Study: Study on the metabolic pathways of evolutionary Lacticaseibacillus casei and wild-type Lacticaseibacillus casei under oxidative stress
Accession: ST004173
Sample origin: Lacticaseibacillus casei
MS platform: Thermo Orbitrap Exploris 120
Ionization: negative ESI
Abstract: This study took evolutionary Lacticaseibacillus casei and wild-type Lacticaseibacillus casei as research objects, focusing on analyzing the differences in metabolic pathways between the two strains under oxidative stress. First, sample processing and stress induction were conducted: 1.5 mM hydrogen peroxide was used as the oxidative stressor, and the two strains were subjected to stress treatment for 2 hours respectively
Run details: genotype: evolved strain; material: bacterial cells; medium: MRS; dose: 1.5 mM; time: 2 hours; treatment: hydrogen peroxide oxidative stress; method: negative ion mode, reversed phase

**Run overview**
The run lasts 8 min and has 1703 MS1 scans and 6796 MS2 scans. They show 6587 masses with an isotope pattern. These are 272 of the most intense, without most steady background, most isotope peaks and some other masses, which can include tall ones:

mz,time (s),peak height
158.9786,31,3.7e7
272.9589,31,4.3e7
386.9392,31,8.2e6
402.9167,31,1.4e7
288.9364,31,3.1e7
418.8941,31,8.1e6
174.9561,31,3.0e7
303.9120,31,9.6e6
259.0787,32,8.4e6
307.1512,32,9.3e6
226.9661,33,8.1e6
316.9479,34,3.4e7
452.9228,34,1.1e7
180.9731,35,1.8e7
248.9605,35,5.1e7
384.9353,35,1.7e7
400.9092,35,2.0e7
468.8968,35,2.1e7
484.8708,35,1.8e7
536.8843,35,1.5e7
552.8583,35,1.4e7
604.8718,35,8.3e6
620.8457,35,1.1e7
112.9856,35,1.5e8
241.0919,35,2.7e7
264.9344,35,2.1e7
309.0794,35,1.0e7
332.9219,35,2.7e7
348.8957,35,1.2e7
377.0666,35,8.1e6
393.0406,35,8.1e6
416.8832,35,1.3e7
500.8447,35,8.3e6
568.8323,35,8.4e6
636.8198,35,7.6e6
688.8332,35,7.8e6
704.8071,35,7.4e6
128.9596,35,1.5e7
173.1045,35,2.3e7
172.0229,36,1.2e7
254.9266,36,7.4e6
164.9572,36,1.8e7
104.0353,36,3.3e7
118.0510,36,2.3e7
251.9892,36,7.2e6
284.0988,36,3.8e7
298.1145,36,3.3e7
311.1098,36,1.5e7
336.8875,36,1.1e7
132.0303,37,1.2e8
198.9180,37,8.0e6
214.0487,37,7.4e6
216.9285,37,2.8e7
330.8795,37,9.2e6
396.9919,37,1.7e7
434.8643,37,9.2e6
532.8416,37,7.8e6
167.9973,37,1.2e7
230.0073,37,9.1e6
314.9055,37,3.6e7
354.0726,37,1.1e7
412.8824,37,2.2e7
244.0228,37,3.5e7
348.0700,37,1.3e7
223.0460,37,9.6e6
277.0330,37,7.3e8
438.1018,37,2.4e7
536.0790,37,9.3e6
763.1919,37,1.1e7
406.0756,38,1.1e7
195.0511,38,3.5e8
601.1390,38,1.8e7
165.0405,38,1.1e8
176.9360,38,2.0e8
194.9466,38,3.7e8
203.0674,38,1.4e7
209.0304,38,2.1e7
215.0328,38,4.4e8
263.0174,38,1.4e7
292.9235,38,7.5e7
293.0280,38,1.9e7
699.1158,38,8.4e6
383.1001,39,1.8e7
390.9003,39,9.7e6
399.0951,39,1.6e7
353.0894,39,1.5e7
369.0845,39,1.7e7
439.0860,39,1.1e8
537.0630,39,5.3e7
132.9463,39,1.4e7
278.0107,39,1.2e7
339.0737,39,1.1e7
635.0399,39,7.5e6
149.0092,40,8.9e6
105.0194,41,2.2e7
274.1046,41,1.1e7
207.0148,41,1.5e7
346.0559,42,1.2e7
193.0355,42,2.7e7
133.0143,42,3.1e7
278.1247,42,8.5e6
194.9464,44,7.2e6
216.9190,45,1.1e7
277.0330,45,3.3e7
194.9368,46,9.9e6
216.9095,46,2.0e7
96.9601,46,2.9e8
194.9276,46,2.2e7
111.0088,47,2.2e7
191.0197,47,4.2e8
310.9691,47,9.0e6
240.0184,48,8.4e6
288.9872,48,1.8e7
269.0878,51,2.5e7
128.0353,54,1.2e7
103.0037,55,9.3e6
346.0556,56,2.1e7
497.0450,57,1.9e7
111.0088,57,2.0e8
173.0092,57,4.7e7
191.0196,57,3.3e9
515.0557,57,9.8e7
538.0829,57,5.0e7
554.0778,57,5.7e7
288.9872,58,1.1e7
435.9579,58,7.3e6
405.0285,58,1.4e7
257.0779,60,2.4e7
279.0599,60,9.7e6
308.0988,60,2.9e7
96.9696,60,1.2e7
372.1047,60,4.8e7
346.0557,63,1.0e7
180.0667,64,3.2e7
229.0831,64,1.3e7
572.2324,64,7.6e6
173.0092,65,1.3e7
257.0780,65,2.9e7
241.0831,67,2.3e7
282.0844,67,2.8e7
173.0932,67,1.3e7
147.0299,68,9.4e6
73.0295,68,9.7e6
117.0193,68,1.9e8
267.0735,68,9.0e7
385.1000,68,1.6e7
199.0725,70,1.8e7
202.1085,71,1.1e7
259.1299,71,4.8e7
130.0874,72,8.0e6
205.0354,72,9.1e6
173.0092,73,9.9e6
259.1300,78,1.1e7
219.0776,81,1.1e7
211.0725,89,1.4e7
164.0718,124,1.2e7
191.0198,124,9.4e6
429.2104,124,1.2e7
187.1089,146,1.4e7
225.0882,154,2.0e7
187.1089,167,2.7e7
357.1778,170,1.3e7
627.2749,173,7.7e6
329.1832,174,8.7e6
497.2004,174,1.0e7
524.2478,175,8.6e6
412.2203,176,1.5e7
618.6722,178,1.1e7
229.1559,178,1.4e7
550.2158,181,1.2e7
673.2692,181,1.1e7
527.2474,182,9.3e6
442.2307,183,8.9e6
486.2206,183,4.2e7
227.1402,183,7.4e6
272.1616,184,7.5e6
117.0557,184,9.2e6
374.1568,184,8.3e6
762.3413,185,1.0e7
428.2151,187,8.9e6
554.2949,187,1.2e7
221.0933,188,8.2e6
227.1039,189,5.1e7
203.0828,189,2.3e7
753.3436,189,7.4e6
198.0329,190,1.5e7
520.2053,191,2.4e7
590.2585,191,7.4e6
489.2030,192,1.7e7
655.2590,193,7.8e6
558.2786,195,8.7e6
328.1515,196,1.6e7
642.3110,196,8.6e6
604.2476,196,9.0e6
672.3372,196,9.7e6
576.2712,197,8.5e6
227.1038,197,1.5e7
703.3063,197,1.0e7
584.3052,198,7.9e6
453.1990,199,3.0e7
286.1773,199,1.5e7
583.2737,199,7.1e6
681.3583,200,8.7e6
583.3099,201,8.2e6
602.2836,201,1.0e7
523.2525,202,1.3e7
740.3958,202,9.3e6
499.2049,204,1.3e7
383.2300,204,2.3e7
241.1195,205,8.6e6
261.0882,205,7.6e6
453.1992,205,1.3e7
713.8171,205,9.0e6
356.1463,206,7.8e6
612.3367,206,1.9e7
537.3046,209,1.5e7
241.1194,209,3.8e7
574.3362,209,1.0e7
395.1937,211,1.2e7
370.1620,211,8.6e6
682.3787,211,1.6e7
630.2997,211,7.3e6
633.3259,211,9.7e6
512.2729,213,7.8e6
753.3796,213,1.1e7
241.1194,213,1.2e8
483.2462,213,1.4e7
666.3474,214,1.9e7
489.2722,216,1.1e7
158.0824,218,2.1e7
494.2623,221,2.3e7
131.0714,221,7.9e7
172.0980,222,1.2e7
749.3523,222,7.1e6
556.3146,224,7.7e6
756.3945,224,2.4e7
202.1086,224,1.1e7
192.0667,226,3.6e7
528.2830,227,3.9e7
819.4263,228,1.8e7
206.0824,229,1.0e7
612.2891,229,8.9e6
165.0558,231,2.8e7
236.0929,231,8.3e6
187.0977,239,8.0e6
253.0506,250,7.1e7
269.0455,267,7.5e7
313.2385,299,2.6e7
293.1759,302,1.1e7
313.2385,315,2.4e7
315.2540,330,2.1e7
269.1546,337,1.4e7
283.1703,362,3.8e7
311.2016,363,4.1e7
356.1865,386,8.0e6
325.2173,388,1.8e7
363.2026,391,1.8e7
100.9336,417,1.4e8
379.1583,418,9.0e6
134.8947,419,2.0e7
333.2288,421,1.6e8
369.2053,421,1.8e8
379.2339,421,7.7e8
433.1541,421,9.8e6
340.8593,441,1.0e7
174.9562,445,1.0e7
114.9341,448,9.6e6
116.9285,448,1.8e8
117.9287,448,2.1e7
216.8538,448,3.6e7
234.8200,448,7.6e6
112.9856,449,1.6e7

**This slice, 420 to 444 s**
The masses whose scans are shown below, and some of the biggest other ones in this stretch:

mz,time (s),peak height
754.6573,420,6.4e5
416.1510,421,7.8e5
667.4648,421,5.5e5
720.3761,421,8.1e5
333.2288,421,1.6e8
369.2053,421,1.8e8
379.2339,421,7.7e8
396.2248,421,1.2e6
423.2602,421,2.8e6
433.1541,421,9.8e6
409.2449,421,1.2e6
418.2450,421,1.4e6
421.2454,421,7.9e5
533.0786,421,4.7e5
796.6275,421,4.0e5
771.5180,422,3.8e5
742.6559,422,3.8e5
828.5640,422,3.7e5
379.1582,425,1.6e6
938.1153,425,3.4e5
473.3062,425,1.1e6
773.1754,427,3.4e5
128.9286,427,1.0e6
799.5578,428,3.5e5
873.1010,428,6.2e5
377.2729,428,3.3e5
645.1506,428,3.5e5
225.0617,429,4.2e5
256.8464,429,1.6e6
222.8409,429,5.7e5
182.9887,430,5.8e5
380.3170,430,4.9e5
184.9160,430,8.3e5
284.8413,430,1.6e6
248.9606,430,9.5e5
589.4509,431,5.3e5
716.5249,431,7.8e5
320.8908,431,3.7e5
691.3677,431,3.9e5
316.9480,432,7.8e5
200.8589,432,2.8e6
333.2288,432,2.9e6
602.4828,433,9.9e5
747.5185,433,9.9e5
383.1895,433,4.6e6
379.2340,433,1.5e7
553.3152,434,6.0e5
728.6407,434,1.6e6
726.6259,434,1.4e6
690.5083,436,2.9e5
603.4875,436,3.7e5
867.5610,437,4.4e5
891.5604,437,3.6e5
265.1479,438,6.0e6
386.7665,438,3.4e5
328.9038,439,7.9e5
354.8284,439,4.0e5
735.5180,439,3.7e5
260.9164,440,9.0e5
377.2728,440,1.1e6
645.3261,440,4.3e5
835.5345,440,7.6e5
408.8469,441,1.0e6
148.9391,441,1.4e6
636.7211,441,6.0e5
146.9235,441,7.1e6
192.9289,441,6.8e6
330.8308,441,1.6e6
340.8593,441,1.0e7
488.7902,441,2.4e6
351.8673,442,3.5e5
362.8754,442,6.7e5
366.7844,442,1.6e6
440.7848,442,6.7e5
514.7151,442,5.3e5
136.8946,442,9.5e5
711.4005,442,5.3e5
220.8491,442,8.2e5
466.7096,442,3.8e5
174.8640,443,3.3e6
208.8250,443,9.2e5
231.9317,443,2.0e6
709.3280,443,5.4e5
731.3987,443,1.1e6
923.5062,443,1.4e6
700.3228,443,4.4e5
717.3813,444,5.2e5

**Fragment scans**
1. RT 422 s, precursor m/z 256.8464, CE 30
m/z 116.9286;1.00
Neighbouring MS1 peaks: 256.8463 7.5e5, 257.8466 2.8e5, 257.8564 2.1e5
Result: Likely inorganic or metal-containing ion.

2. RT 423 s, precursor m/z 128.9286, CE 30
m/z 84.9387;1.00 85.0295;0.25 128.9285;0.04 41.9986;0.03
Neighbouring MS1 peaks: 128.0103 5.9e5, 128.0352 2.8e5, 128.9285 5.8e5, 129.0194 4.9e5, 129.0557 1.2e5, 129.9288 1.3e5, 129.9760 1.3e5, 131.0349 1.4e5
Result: Likely inorganic or metal-containing ion. The spectrum may be mixed.

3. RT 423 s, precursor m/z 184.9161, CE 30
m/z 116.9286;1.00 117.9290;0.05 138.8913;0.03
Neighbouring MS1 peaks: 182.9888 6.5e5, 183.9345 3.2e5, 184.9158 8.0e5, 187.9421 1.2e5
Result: Likely inorganic or metal-containing ion.

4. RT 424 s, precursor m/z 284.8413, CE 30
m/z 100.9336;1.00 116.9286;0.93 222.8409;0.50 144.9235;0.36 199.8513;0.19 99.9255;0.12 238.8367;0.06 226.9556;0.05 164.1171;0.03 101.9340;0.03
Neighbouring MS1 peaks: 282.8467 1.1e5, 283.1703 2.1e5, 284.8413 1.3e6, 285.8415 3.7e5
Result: Likely inorganic or metal-containing ion.

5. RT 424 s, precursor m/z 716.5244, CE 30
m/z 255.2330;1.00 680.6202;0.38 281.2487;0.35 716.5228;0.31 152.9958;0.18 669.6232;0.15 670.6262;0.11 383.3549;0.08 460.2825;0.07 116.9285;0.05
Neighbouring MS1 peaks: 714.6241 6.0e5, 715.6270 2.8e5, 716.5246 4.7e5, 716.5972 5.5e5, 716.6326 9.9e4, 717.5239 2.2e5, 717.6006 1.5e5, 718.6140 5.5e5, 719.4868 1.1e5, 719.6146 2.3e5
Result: Likely formula C39H76NO8P ([M-H]-, ion C39H75NO8P-). The spectrum may be mixed.
Candidates for C39H76NO8P [M-H]-, with the chance of each: LNAPE 16:0/N-18:1, CCCCCCCCC=CCCCCCCCC(=O)NCCOP(=O)(O)OCC(O)COC(=O)CCCCCCCCCCCCCCC, p=24%; CCCCCCC=CCCCCCCCCCC(=O)OCC(O)COP(=O)(O)OCCNC(=O)CCCCCCCCCCCCCCC, p=3%; not listed, p=73%
Peaks: 716.5228 C39H75NO8P- (precursor); 460.2825 C23H43NO6P-; 281.2487 C18H33O2-; 255.2330 C16H31O2-; 152.9958 C3H6O5P-

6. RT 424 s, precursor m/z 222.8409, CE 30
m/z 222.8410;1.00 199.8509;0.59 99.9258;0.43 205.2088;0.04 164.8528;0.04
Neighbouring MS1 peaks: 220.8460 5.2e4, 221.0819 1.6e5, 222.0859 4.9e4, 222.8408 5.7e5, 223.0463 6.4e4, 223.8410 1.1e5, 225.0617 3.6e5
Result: Likely inorganic or metal-containing ion.

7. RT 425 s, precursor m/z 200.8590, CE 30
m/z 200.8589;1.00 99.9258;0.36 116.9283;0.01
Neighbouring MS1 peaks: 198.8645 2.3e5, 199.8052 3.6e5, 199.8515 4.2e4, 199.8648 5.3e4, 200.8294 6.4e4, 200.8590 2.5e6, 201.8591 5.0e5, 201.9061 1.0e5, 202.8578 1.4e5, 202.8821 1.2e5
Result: Likely inorganic or metal-containing ion. A better scan would help confirm this.

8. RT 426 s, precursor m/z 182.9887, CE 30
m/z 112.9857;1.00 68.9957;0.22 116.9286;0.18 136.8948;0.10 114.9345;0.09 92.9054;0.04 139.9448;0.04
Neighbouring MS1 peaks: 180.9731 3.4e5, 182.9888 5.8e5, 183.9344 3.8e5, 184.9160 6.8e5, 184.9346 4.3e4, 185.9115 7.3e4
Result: Likely inorganic or metal-containing ion.

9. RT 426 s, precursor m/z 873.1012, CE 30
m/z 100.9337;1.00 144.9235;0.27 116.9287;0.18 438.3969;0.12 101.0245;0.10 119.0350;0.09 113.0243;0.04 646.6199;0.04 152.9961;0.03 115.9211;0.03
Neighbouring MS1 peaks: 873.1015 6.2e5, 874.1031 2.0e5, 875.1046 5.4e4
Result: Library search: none. No formula scored well. Low-mass fragments fit 119.0350 C4H7O4-, 101.0245 C4H5O3-.

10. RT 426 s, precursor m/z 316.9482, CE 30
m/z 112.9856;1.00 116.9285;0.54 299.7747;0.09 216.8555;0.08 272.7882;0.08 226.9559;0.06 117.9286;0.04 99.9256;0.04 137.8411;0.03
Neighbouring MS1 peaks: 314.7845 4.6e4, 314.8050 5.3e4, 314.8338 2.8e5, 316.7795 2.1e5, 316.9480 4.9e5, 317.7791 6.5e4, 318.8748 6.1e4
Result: Likely inorganic or metal-containing ion.

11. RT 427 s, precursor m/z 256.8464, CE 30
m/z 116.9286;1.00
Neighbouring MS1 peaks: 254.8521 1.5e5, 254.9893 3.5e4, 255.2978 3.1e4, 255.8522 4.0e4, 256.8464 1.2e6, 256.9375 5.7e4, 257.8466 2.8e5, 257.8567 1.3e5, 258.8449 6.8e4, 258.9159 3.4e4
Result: Likely inorganic or metal-containing ion. A better scan would help confirm this.

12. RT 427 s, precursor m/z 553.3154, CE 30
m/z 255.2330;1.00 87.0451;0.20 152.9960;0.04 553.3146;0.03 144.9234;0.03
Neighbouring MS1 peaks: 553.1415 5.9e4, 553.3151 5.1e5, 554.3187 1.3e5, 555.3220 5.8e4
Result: Best ion formula, uncertain: C26H50O10P-.
Peaks: 553.3146 C26H50O10P- (precursor); 255.2330 C16H31O2-; 87.0451 C4H7O2-

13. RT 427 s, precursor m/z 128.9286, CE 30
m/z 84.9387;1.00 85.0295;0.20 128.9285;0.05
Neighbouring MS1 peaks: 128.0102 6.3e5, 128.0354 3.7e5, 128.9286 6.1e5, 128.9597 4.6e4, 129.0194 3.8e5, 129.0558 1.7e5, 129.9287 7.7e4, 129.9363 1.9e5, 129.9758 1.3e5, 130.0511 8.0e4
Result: Likely inorganic or metal-containing ion. The spectrum may be mixed.

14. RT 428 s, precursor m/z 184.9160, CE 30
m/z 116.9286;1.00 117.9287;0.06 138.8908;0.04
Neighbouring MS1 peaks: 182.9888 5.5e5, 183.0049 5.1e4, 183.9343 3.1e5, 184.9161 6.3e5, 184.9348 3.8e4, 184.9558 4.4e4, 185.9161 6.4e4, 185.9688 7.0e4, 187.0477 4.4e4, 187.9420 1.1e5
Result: Likely inorganic or metal-containing ion.

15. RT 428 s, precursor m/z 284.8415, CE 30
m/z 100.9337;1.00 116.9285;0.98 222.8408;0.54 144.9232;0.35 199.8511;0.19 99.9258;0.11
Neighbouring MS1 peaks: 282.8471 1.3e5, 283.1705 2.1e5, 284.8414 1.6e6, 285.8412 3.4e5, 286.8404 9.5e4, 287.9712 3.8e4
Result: Likely inorganic or metal-containing ion.

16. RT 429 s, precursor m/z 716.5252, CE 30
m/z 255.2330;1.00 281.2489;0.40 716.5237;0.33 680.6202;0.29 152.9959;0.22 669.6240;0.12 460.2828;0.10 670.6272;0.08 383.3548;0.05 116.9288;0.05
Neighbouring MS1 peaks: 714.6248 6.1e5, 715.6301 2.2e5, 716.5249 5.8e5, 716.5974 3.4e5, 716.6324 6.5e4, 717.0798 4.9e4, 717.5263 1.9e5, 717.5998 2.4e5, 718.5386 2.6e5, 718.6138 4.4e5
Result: Likely formula C39H76NO8P ([M-H]-, ion C39H75NO8P-). Likely class: Glycerophospholipids.
Candidates for C39H76NO8P [M-H]-, with the chance of each: LNAPE 16:0/N-18:1, CCCCCCCCC=CCCCCCCCC(=O)NCCOP(=O)(O)OCC(O)COC(=O)CCCCCCCCCCCCCCC, p=24%; CCCCCCC=CCCCCCCCCCC(=O)OCC(O)COP(=O)(O)OCCNC(=O)CCCCCCCCCCCCCCC, p=3%; not listed, p=73%
Peaks: 716.5237 C39H75NO8P- (precursor); 460.2828 C23H43NO6P-; 281.2489 C18H33O2-; 255.2330 C16H31O2-; 152.9959 C3H6O5P-

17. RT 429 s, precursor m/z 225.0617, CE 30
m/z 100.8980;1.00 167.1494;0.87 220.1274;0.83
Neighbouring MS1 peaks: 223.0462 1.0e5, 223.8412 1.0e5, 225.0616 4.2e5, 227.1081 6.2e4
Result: Best ion formula, uncertain: C7H13O8-. Much of the strong signal is not assigned to this ion.

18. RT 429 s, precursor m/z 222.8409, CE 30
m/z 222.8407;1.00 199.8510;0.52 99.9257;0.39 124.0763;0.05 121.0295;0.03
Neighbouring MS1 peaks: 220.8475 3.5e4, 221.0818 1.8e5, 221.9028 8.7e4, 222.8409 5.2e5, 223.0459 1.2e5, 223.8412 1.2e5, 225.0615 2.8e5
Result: Likely inorganic or metal-containing ion.

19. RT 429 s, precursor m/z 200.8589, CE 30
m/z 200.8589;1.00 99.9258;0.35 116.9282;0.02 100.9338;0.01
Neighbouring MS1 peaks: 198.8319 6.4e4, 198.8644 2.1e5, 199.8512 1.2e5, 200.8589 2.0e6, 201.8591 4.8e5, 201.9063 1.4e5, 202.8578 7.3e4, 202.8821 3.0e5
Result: Likely inorganic or metal-containing ion.

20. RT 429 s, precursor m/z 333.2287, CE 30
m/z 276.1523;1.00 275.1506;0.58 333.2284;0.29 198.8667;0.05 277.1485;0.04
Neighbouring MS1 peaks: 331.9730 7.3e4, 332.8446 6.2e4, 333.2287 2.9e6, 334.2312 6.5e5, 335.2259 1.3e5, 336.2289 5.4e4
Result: Best ion formula, uncertain: C17H33O6-. This ion alone may not settle the call. Much of the strong signal is not assigned to this ion.

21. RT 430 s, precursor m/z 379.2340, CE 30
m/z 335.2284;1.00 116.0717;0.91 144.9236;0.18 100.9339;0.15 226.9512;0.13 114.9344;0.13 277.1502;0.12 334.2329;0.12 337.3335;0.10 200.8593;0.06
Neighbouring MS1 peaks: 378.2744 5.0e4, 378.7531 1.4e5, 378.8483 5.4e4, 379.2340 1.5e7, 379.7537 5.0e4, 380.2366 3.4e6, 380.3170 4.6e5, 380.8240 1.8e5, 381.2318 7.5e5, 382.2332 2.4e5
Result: The ion is C18H35O8-. A better scan would help confirm this. Much of the strong signal is not assigned to this ion.

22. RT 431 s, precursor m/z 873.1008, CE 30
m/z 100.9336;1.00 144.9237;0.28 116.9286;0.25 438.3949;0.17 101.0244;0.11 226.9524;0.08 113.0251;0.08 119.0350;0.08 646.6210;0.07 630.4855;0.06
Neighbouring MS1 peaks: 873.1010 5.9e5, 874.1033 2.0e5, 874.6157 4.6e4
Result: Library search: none. No formula scored well. Low-mass fragments fit 119.0350 C4H7O4-, 101.0244 C4H5O3-.

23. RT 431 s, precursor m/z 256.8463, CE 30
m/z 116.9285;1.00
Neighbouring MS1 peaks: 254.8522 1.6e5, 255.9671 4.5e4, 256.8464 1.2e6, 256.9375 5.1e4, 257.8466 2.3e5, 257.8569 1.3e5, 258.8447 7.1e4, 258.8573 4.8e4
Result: Likely inorganic or metal-containing ion. A better scan would help confirm this.

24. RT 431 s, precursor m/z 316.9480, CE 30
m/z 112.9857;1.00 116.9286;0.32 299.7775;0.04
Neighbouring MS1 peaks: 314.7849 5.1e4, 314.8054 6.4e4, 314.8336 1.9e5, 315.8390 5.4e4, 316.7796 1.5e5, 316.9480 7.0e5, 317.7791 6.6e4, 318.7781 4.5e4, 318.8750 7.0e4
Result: Likely inorganic or metal-containing ion.

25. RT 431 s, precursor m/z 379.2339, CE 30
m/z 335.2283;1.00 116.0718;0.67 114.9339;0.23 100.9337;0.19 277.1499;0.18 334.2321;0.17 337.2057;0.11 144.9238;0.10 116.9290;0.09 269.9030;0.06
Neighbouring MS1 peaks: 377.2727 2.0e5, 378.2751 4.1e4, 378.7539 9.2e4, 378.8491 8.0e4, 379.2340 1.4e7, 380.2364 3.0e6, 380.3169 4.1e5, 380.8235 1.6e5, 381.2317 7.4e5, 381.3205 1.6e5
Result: The ion is C18H35O8-. A better scan would help confirm this. Much of the strong signal is not assigned to this ion.

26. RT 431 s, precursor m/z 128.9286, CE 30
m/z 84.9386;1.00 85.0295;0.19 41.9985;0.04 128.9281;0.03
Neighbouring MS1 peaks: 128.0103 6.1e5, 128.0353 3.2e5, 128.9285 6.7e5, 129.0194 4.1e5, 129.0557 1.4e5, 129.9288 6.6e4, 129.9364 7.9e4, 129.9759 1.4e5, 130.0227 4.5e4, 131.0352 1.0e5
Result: Likely inorganic or metal-containing ion.

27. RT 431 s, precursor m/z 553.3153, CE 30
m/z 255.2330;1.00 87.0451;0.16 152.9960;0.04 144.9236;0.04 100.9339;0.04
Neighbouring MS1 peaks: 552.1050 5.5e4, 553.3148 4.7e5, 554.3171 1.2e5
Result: Best ion formula, uncertain: C26H50O10P-.
Peaks: 255.2330 C16H31O2-; 152.9960 C3H6O5P-; 87.0451 C4H7O2-

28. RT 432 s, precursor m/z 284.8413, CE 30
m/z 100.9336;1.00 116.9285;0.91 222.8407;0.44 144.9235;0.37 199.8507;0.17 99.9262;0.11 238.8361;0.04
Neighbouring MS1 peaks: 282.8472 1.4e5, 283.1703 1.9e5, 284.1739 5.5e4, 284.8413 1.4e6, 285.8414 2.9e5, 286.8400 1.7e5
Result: Likely inorganic or metal-containing ion.

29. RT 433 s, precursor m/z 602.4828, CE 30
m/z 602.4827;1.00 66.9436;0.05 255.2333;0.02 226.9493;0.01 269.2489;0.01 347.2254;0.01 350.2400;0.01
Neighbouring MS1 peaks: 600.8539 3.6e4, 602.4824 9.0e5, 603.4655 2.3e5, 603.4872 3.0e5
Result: Best ion formula, uncertain: C34H68NO5S-.

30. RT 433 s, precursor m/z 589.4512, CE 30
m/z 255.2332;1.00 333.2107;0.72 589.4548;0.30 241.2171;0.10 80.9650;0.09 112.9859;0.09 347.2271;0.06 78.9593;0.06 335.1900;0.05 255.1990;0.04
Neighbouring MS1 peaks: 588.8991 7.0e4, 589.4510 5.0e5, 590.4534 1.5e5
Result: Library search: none. Ranked ion formulas (unconfirmed): C33H65O6S- 0.20.

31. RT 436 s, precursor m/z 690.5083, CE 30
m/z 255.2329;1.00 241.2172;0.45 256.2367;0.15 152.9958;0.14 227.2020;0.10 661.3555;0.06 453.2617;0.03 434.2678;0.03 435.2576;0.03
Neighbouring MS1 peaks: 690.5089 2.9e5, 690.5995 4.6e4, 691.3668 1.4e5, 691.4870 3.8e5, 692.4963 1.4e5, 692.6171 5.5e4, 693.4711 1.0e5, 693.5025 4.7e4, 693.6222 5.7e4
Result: The ion is C37H73NO8P-. Likely class: Glycerophospholipids.
Peaks: 255.2329 C16H31O2-; 241.2172 C15H29O2-; 227.2020 C14H27O2-; 152.9958 C3H6O5P-

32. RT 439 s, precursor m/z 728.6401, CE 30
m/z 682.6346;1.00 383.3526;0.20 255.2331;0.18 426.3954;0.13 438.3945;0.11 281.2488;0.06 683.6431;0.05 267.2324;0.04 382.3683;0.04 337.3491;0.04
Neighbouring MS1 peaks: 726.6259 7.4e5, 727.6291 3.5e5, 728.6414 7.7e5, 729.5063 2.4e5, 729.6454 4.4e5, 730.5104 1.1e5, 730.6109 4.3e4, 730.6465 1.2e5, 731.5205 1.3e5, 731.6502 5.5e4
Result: The ion is C43H86NO7-.
Peaks: 682.6346 C42H84NO5-; 438.3945 C27H52NO3-; 426.3954 C26H52NO3-; 383.3526 C24H47O3-; 382.3683 C24H48NO2-; 281.2488 C18H33O2-; 267.2324 C17H31O2-; 255.2331 C16H31O2-

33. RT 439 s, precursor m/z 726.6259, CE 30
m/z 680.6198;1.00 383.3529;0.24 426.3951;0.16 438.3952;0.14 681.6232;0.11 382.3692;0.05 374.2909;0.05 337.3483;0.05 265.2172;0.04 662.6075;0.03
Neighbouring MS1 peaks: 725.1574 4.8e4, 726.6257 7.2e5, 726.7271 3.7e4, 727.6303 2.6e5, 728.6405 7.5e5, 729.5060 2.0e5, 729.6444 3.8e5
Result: The ion is C43H84NO7-.
Peaks: 680.6198 C42H82NO5-; 438.3952 C27H52NO3-; 426.3951 C26H52NO3-; 383.3529 C24H47O3-; 382.3692 C24H48NO2-; 374.2909 C20H40NO5-; 337.3483 C23H45O-; 265.2172 C17H29O2-

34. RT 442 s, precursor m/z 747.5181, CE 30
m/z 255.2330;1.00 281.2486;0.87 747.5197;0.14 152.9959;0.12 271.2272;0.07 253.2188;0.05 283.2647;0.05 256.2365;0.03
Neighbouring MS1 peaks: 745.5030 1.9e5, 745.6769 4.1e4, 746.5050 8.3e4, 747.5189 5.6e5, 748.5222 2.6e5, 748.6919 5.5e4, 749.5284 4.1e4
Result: Level 3: PG 16:0_18:1 | C40H77O10P | [M-H]-. Double-bond positions are not determined.
Peaks: 747.5197 C40H76O10P- (precursor); 283.2647 C18H35O2-; 281.2486 C18H33O2-; 271.2272 C16H31O3-; 255.2330 C16H31O2-; 152.9959 C3H6O5P-

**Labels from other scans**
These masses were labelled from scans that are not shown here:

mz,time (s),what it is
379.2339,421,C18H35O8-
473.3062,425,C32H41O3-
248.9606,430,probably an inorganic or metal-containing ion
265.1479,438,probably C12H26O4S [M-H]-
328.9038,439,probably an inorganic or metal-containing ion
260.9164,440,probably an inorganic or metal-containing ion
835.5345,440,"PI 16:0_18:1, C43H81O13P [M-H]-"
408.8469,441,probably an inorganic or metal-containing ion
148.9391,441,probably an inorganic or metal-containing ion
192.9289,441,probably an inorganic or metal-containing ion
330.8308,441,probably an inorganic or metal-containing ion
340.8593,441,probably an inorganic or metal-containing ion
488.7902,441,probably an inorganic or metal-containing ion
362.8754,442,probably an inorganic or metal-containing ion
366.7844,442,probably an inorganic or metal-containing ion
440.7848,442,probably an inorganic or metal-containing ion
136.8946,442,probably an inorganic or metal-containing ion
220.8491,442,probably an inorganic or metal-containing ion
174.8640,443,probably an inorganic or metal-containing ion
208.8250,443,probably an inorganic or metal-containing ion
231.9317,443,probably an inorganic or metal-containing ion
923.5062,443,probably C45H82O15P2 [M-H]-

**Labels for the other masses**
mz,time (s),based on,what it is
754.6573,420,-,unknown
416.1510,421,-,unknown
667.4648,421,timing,probably [2M-H]- of the molecule that gives 379.2339 (C17H34O6)
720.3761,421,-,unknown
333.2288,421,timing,probably [M-H]- of the molecule that gives 379.2339 (C17H34O6)
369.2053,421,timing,probably [M+Cl]- of the molecule that gives 379.2339 (C17H34O6)
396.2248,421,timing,probably [M+NO3]- of the molecule that gives 379.2339 (C17H34O6)
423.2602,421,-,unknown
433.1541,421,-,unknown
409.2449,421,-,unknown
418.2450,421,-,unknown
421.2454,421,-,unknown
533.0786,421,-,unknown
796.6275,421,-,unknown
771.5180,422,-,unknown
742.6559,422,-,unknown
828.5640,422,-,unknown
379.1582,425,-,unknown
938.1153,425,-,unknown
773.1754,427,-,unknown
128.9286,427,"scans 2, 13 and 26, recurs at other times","probably an inorganic or metal-containing ion (perhaps background, or a peak's tail)"
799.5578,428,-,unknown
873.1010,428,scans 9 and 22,unknown
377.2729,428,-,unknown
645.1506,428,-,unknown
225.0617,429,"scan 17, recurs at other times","tentatively C7H13O8- (the spectrum may be mixed) (perhaps background, or a peak's tail)"
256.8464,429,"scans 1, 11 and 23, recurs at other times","probably an inorganic or metal-containing ion (perhaps background, or a peak's tail)"
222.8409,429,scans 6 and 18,probably an inorganic or metal-containing ion
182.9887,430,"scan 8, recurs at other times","probably an inorganic or metal-containing ion (perhaps background, or a peak's tail)"
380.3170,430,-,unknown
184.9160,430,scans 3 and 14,probably an inorganic or metal-containing ion
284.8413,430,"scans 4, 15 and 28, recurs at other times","probably an inorganic or metal-containing ion (perhaps background, or a peak's tail)"
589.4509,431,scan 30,unknown
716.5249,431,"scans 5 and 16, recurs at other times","probably C39H76NO8P [M-H]- (the spectrum may be mixed) (perhaps background, or a peak's tail)"
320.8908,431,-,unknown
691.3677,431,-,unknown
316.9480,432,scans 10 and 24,probably an inorganic or metal-containing ion
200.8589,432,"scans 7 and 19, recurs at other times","probably an inorganic or metal-containing ion (perhaps background, or a peak's tail)"
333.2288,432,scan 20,tentatively C17H33O6- (the spectrum may be mixed)
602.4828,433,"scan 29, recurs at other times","tentatively C34H68NO5S- (perhaps background, or a peak's tail)"
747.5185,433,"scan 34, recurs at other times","PG 16:0_18:1 or its isomer BMP, C40H77O10P [M-H]- (perhaps background, or a peak's tail)"
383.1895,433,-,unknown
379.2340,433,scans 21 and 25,probably C18H35O8- (the spectrum may be mixed)
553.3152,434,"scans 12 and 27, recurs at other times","tentatively C26H50O10P- (perhaps background, or a peak's tail)"
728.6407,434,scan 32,C43H86NO7-
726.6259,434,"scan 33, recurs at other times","C43H84NO7- (perhaps background, or a peak's tail)"
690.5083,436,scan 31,C37H73NO8P-
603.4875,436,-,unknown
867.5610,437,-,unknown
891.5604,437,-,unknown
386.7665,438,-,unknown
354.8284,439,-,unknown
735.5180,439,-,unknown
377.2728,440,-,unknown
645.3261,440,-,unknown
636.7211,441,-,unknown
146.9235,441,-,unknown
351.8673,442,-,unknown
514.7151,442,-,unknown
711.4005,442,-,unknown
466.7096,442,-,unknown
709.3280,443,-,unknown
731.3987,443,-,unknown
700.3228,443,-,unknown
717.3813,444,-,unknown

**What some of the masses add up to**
- At 421 s, 5 masses probably come from one molecule, C17H34O6: 379.2339 [M+HCOO]-, 333.2288 [M-H]-, 369.2053 [M+Cl]-, 396.2248 [M+NO3]- and 667.4648 [2M-H]-.